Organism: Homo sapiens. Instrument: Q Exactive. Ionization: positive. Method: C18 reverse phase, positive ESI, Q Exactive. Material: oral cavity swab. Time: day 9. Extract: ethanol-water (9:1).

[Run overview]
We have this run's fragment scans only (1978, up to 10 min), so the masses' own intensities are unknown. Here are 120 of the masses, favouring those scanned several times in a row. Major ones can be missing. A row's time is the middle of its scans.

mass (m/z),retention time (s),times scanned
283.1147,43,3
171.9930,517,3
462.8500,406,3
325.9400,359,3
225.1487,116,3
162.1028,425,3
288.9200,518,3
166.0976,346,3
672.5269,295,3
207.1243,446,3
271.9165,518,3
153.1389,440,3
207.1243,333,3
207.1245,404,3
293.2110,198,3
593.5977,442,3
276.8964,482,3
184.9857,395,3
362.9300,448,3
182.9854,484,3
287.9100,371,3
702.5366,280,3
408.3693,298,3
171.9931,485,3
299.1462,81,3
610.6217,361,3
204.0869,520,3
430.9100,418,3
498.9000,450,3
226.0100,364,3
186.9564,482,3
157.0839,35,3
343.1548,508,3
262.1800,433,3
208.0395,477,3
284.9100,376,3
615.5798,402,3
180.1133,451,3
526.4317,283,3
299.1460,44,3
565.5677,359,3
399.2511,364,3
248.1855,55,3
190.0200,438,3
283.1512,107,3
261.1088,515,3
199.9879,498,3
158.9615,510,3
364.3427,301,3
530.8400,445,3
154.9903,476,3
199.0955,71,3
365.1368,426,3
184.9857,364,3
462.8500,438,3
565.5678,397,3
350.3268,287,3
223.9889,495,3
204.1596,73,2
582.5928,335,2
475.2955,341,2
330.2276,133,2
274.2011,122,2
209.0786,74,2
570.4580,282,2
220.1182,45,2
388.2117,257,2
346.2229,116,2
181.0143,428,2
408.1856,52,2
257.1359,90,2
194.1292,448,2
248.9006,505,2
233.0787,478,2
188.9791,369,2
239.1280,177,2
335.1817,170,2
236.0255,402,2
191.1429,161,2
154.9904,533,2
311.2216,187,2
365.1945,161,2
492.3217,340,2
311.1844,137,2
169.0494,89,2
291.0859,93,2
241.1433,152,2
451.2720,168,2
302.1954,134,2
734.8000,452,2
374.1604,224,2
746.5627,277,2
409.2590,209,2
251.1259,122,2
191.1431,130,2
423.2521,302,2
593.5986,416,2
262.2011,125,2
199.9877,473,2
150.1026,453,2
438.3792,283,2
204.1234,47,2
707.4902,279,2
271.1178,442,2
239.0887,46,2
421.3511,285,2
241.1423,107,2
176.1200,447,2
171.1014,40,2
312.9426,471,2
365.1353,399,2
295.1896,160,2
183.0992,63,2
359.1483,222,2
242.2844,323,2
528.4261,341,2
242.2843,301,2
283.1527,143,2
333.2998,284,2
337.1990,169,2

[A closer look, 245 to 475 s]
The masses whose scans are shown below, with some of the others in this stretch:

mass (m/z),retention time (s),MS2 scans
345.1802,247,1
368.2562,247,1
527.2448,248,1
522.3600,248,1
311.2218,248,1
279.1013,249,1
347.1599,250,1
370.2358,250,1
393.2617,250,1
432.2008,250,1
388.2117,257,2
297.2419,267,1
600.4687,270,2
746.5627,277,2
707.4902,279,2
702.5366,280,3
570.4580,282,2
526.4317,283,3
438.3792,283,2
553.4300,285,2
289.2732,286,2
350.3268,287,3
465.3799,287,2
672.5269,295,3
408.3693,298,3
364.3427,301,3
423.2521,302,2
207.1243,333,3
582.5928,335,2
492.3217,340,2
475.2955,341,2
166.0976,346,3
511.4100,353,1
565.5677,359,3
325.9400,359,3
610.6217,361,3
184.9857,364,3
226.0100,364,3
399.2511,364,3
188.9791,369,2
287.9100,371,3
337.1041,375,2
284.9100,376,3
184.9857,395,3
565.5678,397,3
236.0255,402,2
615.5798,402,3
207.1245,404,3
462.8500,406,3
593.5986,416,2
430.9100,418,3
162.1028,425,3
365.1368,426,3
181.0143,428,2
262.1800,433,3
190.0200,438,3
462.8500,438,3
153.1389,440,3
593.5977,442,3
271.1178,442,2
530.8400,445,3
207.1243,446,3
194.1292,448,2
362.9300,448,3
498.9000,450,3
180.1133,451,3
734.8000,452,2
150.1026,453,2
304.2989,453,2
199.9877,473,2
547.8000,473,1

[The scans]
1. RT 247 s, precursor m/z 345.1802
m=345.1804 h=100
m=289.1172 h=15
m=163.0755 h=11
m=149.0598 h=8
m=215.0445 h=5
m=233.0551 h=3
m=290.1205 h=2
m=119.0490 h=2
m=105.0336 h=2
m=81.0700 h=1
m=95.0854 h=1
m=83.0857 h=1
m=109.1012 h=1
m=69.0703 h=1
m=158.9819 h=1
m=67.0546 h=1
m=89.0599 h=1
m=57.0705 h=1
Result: [M+Na]+ of C15H31O5P; best candidate, uncertain: butyl 3-dibutoxyphosphorylpropanoate, CCCCOC(=O)CCP(=O)(OCCCC)OCCCC. Another ion of the same compound would help confirm this. (p = 0.68).
Assigned peaks:
81.0700: C6H9+
83.0857: C6H11+
95.0854: C7H11+
105.0336: C7H5O+
109.1012: C8H13+
119.0490: C8H7O+
149.0598: C9H9O2+
163.0755: C10H11O2+
215.0445: C7H13NaO4P+ (C8H18O lost)
233.0551: C7H15NaO5P+ (C8H16 lost)
289.1172: C11H23NaO5P+ (C4H8 lost)
345.1804: C15H31NaO5P+ (precursor)

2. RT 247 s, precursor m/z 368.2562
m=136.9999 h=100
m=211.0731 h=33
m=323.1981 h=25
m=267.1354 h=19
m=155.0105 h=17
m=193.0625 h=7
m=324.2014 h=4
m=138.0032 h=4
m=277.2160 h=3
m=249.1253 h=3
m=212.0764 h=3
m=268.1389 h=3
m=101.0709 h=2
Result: Best ion formula, uncertain: C17H39NO5P+. (p = 0.51).
Assigned peaks:
136.9999: C3H6O4P+
155.0105: C3H8O5P+
193.0625: C7H14O4P+
211.0731: C7H16O5P+ (C10H23N lost)
267.1354: C11H24O5P+ (C6H15N lost)
323.1981: C15H32O5P+ (C2H7N lost)

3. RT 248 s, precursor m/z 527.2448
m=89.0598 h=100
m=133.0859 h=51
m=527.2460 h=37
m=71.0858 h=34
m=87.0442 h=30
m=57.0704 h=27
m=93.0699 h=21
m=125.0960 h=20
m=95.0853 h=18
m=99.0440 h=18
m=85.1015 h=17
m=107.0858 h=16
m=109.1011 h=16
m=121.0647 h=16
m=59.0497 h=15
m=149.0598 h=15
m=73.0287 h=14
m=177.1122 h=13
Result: Tentative formulas, best first: C21H39N2O13+ 0.55. If C21H39N2O13+: assigned product ions: 177.1122 C8H17O4+, 149.0598 C9H9O2+, 133.0859 C6H13O3+, 125.0960 C8H13O+, 121.0647 C8H9O+, 109.1011 C8H13+, 107.0858 C8H11+, 99.0440 C5H7O2+, 95.0853 C7H11+, 93.0699 C7H9+, 89.0598 C4H9O2+, 87.0442 C4H7O2+, 85.1015 C6H13+, 73.0287 C3H5O2+, 71.0858 C5H11+, 59.0497 C3H7O+, 57.0704 C4H9+.

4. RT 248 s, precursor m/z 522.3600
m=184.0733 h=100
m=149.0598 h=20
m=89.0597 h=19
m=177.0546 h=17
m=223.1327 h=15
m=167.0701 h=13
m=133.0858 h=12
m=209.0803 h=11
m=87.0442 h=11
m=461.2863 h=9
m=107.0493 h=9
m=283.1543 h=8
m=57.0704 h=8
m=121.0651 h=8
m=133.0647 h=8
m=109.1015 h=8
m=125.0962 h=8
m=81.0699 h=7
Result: Low-mass fragments fit 125.0962 C8H13O+, 121.0651 C8H9O+, 109.1015 C8H13+, 107.0493 C7H7O+, 89.0597 C4H9O2+, 87.0442 C4H7O2+, 81.0699 C6H9+, 57.0704 C4H9+.

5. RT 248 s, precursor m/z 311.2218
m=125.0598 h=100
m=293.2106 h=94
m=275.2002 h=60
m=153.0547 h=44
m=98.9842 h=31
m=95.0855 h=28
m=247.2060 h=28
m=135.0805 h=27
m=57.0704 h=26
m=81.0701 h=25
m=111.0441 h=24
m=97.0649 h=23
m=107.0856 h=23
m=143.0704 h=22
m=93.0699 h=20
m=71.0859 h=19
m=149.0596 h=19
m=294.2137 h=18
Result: Ion formula C18H31O4+; adduct and structure open. (p = 0.99).
Assigned peaks:
57.0704: C4H9+
71.0859: C5H11+
81.0701: C6H9+
93.0699: C7H9+
95.0855: C7H11+
97.0649: C6H9O+
107.0856: C8H11+
111.0441: C6H7O2+
125.0598: C7H9O2+ (C11H22O2 lost)
135.0805: C9H11O+ (C9H20O3 lost)
143.0704: C7H11O3+ (C11H20O lost)
149.0596: C9H9O2+
153.0547: C8H9O3+ (C10H22O lost)
247.2060: C17H27O+ (CH2O2 + H2O lost)
275.2002: C18H27O2+ (2 H2O lost)
293.2106: C18H29O3+ (H2O lost)

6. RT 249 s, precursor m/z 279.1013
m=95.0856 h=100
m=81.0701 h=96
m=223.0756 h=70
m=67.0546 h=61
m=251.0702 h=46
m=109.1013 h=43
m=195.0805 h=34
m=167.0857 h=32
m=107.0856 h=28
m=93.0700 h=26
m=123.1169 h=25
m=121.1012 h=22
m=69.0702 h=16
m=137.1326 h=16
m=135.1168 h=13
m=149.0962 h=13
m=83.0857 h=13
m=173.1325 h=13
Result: Best ion formula, uncertain: C18H15O3+. (p = 0.76).
Assigned peaks:
67.0546: C5H7+
81.0701: C6H9+ (C12H6O3 lost)
93.0700: C7H9+ (C11H6O3 lost)
167.0857: C13H11+ (C5H4O3 lost)
195.0805: C14H11O+ (C4H4O2 lost)
223.0756: C15H11O2+ (C3H4O lost)
251.0702: C16H11O3+ (C2H4 lost)

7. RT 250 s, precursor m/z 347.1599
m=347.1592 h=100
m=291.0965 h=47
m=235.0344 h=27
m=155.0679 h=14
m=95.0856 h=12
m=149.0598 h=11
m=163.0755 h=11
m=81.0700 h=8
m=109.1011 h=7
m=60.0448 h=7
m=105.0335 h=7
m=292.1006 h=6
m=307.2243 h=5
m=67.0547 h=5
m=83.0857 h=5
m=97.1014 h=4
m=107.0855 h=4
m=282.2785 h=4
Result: Likely formula C14H29O6P ([M+Na]+, ion C14H29NaO6P+). A better scan would help confirm this. (p = 0.88).
Ranked candidates for C14H29O6P [M+Na]+:
CCCCOC(=O)COP(=O)(OCCCC)OCCCC (in silico) 14%
none of these 86%
Assigned peaks:
67.0547: C5H7+
81.0700: C6H9+
83.0857: C6H11+
95.0856: C7H11+
97.1014: C7H13+
105.0335: C7H5O+
107.0855: C8H11+
109.1011: C8H13+
149.0598: C9H9O2+
155.0679: C6H12NaO3+ (C8H17O3P lost)
163.0755: C10H11O2+
235.0344: C6H13NaO6P+ (C8H16 lost)
291.0965: C10H21NaO6P+ (C4H8 lost)
347.1592: C14H29NaO6P+ (precursor)

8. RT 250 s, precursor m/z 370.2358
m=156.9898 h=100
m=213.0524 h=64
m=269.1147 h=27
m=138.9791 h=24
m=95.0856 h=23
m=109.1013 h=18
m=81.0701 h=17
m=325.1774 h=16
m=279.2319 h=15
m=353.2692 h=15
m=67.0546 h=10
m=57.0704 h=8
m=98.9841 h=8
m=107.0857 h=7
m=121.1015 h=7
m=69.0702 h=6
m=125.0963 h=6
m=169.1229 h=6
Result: Precursor loses C2H7N to 325.1774. Low-mass fragments fit 169.1229 C10H17O2+, 125.0963 C8H13O+, 121.1015 C9H13+, 109.1013 C8H13+, 107.0857 C8H11+, 95.0856 C7H11+, 81.0701 C6H9+, 69.0702 C5H9+, 67.0546 C5H7+, 57.0704 C4H9+.

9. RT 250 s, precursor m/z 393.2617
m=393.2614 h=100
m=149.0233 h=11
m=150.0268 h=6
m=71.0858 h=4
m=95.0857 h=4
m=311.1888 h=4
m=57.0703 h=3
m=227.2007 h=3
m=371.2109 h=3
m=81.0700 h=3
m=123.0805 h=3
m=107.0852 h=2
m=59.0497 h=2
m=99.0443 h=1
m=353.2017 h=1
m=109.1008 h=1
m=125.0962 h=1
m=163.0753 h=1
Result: Likely formula C21H38O5 ([M+Na]+, ion C21H38NaO5+). A better scan would help confirm this. (p = 0.75).
Assigned peaks:
57.0703: C4H9+
59.0497: C3H7O+
71.0858: C5H11+
81.0700: C6H9+
95.0857: C7H11+
99.0443: C5H7O2+
107.0852: C8H11+
109.1008: C8H13+
123.0805: C8H11O+
125.0962: C8H13O+
163.0753: C10H11O2+
227.2007: C14H27O2+ (C7H11NaO3 lost)
393.2614: C21H38NaO5+ (precursor)

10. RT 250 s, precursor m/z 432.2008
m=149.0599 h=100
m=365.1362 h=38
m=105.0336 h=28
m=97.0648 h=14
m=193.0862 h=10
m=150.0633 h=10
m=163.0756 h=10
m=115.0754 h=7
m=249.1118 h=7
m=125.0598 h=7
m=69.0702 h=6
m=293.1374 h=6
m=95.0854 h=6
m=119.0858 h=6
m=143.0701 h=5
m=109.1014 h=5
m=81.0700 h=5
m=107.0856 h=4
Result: Low-mass fragments fit 119.0858 C9H11+, 95.0854 C7H11+, 69.0702 C5H9+.

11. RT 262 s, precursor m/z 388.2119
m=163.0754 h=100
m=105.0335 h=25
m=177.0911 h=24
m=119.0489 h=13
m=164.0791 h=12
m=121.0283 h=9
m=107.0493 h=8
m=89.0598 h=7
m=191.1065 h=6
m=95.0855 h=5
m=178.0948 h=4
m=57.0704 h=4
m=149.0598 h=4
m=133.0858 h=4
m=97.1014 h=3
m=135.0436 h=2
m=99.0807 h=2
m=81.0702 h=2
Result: Likely formula C22H26O5 ([M+NH4]+, ion C22H30NO5+). (p = 0.97).
Assigned peaks:
57.0704: C4H9+
95.0855: C7H11+
105.0335: C7H5O+
107.0493: C7H7O+
119.0489: C8H7O+
121.0283: C7H5O2+
149.0598: C9H9O2+
163.0754: C10H11O2+
177.0911: C11H13O2+
191.1065: C12H15O2+ (C10H15NO3 lost)

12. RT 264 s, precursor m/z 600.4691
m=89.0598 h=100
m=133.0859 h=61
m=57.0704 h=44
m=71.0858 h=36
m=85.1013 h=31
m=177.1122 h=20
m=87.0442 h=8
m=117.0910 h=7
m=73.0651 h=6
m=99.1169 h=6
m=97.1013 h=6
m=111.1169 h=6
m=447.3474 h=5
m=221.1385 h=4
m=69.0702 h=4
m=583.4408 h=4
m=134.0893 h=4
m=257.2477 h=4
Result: [M+NH4]+ of Polidocanol (C30H62O10); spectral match. CCCCCCCCCCCCOCCOCCOCCOCCOCCOCCOCCOCCOCCO Branching and double-bond position are not determined by this spectrum.
Assigned peaks:
57.0704: C4H9+
69.0702: C5H9+
71.0858: C5H11+
73.0651: C4H9O+
85.1013: C6H13+
87.0442: C4H7O2+
89.0598: C4H9O2+
97.1013: C7H13+
99.1169: C7H15+
111.1169: C8H15+
117.0910: C6H13O2+
133.0859: C6H13O3+
177.1122: C8H17O4+
221.1385: C10H21O5+
257.2477: C16H33O2+
583.4408: C30H63O10+ (NH3 lost)

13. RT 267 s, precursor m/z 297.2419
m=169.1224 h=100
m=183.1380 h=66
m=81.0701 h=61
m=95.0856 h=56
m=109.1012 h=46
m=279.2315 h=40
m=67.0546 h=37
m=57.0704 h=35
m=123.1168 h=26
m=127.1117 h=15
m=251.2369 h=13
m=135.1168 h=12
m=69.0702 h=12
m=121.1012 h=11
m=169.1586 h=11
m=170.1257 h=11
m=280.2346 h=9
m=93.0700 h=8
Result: Ion formula C18H33O3+; adduct and structure open. (p = 1.00).
Assigned peaks:
57.0704: C4H9+
67.0546: C5H7+
69.0702: C5H9+
81.0701: C6H9+
93.0700: C7H9+
95.0856: C7H11+
109.1012: C8H13+ (C10H20O3 lost)
121.1012: C9H13+ (C9H20O3 lost)
123.1168: C9H15+ (C9H18O3 lost)
127.1117: C8H15O+ (C10H18O2 lost)
135.1168: C10H15+ (C8H18O3 lost)
169.1224: C10H17O2+ (C8H16O lost)
169.1586: C11H21O+ (C7H12O2 lost)
183.1380: C11H19O2+ (C7H14O lost)
251.2369: C17H31O+ (CH2O2 lost)
279.2315: C18H31O2+ (H2O lost)

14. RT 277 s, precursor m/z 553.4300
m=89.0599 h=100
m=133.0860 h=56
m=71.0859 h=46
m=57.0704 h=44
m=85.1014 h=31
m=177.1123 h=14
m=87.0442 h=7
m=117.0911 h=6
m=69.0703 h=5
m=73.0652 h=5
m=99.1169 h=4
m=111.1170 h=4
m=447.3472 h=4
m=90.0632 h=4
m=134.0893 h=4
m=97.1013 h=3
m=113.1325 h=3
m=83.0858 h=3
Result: Likely formula C29H60O9 ([M+H]+, ion C29H61O9+). (p = 0.99).
Ranked candidates for C29H60O9 [M+H]+:
CCCCCCCCCCCCCOCCOCCOCCOCCOCCOCCOCCOCCO 27%
CCCCCCC(C)CCCCCOCCOCCOCCOCCOCCOCCOCCOCCO (in silico) 3%
none of these 70%
Assigned peaks:
57.0704: C4H9+
69.0703: C5H9+
71.0859: C5H11+
73.0652: C4H9O+
85.1014: C6H13+
87.0442: C4H7O2+
89.0599: C4H9O2+
99.1169: C7H15+
111.1170: C8H15+
117.0911: C6H13O2+
133.0860: C6H13O3+
177.1123: C8H17O4+

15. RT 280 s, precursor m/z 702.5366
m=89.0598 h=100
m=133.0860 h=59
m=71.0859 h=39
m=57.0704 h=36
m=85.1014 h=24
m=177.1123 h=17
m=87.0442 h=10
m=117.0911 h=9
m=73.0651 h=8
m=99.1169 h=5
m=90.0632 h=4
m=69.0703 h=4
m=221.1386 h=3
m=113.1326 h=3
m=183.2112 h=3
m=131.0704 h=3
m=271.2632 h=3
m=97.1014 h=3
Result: Likely formula C35H72O12 ([M+NH4]+, ion C35H76NO12+). (p = 0.96). Likely class: Organooxygen compounds.
Assigned peaks:
57.0704: C4H9+
71.0859: C5H11+
73.0651: C4H9O+
85.1014: C6H13+
87.0442: C4H7O2+
89.0598: C4H9O2+
99.1169: C7H15+
117.0911: C6H13O2+
133.0860: C6H13O3+
177.1123: C8H17O4+

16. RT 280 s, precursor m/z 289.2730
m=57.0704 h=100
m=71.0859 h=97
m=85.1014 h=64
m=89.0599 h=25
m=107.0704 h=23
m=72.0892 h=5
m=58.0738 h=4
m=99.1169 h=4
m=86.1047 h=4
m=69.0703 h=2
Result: Likely formula C17H36O3 ([M+H]+, ion C17H37O3+). (p = 1.00). Likely class: Organooxygen compounds.
Ranked candidates for C17H36O3 [M+H]+:
2-(2-tridecoxyethoxy)ethanol, CCCCCCCCCCCCCOCCOCCO 27%
none of these 73%
Assigned peaks:
57.0704: C4H9+
71.0859: C5H11+
85.1014: C6H13+
99.1169: C7H15+ (C10H22O3 lost)
107.0704: C4H11O3+ (C13H26 lost)

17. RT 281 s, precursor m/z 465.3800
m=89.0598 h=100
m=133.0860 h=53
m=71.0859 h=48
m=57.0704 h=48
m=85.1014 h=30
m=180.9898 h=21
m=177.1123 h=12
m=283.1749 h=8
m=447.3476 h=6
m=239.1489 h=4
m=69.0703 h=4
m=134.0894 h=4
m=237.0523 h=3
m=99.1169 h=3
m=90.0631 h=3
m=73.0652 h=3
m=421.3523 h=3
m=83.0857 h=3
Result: Likely formula C25H52O7 ([M+H]+, ion C25H53O7+). (p = 0.97).
Assigned peaks:
57.0704: C4H9+
69.0703: C5H9+
71.0859: C5H11+
85.1014: C6H13+
239.1489: C10H23O6+
283.1749: C12H27O7+ (C13H26 lost)

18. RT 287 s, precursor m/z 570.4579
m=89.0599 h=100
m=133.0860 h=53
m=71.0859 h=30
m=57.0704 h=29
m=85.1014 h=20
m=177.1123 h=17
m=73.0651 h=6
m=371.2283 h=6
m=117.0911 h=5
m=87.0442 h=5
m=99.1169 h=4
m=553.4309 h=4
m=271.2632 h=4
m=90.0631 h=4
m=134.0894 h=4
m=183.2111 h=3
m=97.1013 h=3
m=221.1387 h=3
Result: Comes out with scan 14, and the two masses fit one molecule, C29H60O9, as [M+H]+ there and [M+NH4]+ here. [M+NH4]+ of C29H60O9; a weak lead is CCCCCCCCCCCCCOCCOCCOCCOCCOCCOCCOCCOCCO or something close to it. (p = 0.52).
Ranked candidates for C29H60O9 [M+NH4]+:
CCCCCCCCCCCCCOCCOCCOCCOCCOCCOCCOCCOCCO 41%
CC(C)CCCCCCCCCCOCCOCCOCCOCCOCCOCCOCCOCCO 10%
none of these 49%
Assigned peaks:
57.0704: C4H9+
71.0859: C5H11+
73.0651: C4H9O+
85.1014: C6H13+
87.0442: C4H7O2+
89.0599: C4H9O2+
99.1169: C7H15+
117.0911: C6H13O2+
133.0860: C6H13O3+
177.1123: C8H17O4+
371.2283: C16H35O9+ (C13H29N lost)

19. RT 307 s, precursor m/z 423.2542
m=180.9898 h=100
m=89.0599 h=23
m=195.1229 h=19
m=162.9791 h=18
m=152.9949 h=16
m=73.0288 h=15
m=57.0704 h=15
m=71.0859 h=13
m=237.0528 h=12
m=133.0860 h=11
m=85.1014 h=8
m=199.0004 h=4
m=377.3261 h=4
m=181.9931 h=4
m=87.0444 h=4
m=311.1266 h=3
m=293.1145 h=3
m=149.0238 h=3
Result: Low-mass fragments fit 89.0599 C4H9O2+, 85.1014 C6H13+, 73.0288 C3H5O2+, 71.0859 C5H11+, 57.0704 C4H9+.

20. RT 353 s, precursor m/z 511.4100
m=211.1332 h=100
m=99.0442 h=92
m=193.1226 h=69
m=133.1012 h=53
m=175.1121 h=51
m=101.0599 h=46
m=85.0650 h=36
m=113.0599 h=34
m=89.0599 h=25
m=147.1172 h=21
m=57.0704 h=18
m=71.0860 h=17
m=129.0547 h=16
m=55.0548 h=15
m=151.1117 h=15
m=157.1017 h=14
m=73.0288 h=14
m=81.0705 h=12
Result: Low-mass fragments fit 157.1017 C12H13+, 147.1172 C11H15+, 133.1012 C10H13+, 113.0599 C6H9O2+, 101.0599 C5H9O2+, 99.0442 C5H7O2+, 89.0599 C4H9O2+, 85.0650 C5H9O+, 81.0705 C6H9+, 73.0288 C3H5O2+, 71.0860 C5H11+, 57.0704 C4H9+, 55.0548 C4H7+.

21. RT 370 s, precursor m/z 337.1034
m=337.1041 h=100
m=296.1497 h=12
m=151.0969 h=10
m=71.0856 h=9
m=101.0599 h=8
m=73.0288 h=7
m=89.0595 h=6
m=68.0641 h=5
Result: Best ion formula, uncertain: C18H18NaO5+. A better scan would help confirm this. (p = 0.59).
Assigned peaks:
71.0856: C5H11+
73.0288: C3H5O2+
101.0599: C5H9O2+
337.1041: C18H18NaO5+ (precursor)

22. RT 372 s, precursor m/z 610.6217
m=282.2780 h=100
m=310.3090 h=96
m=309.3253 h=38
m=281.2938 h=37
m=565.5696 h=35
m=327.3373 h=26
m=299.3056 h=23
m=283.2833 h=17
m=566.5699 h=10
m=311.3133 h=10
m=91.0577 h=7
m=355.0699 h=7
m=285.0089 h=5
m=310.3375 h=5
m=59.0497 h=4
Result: Best ion formula, uncertain: C38H80N3O2+. Another ion of the same compound would help confirm this. (p = 0.63).
Assigned peaks:
59.0497: C3H7O+
282.2780: C18H36NO+
299.3056: C18H39N2O+
309.3253: C20H41N2+
327.3373: C20H43N2O+
565.5696: C36H73N2O2+ (C2H7N lost)

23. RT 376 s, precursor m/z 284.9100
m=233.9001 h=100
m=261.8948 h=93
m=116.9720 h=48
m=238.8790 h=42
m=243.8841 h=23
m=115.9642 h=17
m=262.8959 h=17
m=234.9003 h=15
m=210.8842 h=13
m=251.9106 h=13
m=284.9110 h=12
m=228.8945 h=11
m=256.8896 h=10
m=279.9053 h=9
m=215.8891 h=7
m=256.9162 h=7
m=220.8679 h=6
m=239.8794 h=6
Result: Likely inorganic or metal-containing ion. (p = 0.80)

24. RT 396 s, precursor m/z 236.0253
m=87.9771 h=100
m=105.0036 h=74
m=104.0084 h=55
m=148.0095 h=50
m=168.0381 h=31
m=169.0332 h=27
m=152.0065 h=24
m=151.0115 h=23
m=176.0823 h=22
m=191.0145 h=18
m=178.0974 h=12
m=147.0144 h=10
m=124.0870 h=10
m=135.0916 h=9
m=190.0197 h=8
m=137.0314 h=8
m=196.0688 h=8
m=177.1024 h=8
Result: Not annotated.

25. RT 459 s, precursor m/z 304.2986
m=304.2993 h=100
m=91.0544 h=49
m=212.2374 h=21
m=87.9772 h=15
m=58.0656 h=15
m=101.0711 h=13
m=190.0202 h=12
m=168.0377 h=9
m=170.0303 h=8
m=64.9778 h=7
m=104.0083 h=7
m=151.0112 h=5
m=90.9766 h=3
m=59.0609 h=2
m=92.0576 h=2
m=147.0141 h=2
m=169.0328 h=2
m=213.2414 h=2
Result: Ion formula C21H38N+; adduct and structure open. A better scan would help confirm this. (p = 0.90).
Assigned peaks:
58.0656: C3H8N+
91.0544: C7H7+
212.2374: C14H30N+ (C7H8 lost)
304.2993: C21H38N+ (precursor)

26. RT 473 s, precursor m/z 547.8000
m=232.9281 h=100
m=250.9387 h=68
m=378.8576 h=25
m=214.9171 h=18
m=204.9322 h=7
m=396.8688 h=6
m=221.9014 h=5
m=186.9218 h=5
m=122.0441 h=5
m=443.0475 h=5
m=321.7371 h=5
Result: Likely inorganic or metal-containing ion. (p = 0.80)

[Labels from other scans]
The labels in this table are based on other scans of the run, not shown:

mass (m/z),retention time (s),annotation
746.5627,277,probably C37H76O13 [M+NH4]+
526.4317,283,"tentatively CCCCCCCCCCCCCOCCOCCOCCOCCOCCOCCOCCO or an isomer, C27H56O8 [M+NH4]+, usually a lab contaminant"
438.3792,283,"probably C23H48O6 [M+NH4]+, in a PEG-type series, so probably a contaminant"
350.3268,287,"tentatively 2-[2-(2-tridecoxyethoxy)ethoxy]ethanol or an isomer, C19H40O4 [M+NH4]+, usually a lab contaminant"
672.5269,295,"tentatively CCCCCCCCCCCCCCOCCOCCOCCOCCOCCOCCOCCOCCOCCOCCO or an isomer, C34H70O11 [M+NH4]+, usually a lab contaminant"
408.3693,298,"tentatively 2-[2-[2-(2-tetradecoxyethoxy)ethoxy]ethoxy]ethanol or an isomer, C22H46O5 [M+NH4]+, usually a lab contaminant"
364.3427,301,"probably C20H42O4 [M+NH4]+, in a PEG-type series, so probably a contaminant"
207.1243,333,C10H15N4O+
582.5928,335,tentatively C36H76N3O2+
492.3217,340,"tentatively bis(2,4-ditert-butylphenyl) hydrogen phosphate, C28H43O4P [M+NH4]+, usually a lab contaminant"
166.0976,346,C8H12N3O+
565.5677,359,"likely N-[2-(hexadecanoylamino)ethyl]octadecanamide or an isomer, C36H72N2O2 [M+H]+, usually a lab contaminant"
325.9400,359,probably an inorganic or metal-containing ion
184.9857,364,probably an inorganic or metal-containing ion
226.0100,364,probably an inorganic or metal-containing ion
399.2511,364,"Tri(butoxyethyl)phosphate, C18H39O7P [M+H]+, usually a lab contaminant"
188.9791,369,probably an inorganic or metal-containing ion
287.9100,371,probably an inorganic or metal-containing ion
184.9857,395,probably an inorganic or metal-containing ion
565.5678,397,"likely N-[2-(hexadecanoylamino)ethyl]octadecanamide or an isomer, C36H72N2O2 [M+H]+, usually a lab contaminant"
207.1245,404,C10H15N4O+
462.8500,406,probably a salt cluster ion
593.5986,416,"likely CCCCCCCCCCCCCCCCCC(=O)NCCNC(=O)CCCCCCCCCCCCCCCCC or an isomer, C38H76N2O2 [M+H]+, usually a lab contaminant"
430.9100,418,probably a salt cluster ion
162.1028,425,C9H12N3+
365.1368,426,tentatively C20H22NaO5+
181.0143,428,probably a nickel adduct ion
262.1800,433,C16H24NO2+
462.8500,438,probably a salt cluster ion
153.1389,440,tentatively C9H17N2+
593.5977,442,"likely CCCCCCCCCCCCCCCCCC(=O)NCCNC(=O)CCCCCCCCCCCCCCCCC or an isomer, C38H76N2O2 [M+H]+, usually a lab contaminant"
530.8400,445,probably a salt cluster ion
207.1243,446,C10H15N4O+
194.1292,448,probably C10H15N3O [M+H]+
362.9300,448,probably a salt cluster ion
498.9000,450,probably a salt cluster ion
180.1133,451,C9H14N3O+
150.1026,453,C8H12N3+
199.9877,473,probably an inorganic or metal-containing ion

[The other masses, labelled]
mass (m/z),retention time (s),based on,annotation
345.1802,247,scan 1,"tentatively butyl 3-dibutoxyphosphorylpropanoate, C15H31O5P [M+Na]+, usually a lab contaminant"
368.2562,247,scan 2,tentatively C17H39NO5P+
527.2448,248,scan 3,not assigned
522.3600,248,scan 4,not assigned
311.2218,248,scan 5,C18H31O4+
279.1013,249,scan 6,tentatively C18H15O3+
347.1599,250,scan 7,probably C14H29O6P [M+Na]+
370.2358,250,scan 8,not assigned
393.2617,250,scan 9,probably C21H38O5 [M+Na]+
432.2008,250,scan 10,not assigned
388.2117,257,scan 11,probably C22H26O5 [M+NH4]+
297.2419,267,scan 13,C18H33O3+
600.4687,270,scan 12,"putatively Polidocanol or an isomer, C30H62O10 [M+NH4]+, usually a lab contaminant"
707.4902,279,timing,probably [M+Na]+ of the molecule that gives 702.5366 (C35H72O12)
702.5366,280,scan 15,probably C35H72O12 [M+NH4]+
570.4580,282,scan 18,"tentatively CCCCCCCCCCCCCOCCOCCOCCOCCOCCOCCOCCOCCO or an isomer, C29H60O9 [M+NH4]+, usually a lab contaminant"
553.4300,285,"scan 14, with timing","probably [M+H]+ of the molecule that gives 570.4580 (tentatively CCCCCCCCCCCCCOCCOCCOCCOCCOCCOCCOCCOCCO or an isomer), usually a lab contaminant"
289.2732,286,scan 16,probably C17H36O3 [M+H]+
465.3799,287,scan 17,probably C25H52O7 [M+H]+
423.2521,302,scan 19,not assigned
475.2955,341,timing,"probably [M+H]+ of the molecule that gives 492.3217 (C28H43O4P), usually a lab contaminant"
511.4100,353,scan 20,not assigned
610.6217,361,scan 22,tentatively C38H80N3O2+
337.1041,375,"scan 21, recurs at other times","tentatively C18H18NaO5+ (perhaps background, or a peak's tail)"
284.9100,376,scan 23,probably an inorganic or metal-containing ion
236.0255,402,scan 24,not assigned
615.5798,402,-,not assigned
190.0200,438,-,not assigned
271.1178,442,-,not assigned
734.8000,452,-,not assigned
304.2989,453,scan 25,probably C21H38N+
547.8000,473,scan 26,probably an inorganic or metal-containing ion

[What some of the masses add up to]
- At 280 s, 2 masses probably come from one molecule, C35H72O12: 702.5366 [M+NH4]+ and 707.4902 [M+Na]+.
- At 282 s, 2 masses probably come from one molecule, tentatively CCCCCCCCCCCCCOCCOCCOCCOCCOCCOCCOCCOCCO or an isomer (C29H60O9), usually a lab contaminant: 570.4580 [M+NH4]+ and 553.4300 [M+H]+.
- At 340 s, 2 masses probably come from one molecule, tentatively bis(2,4-ditert-butylphenyl) hydrogen phosphate (C28H43O4P), usually a lab contaminant: 492.3217 [M+NH4]+ and 475.2955 [M+H]+.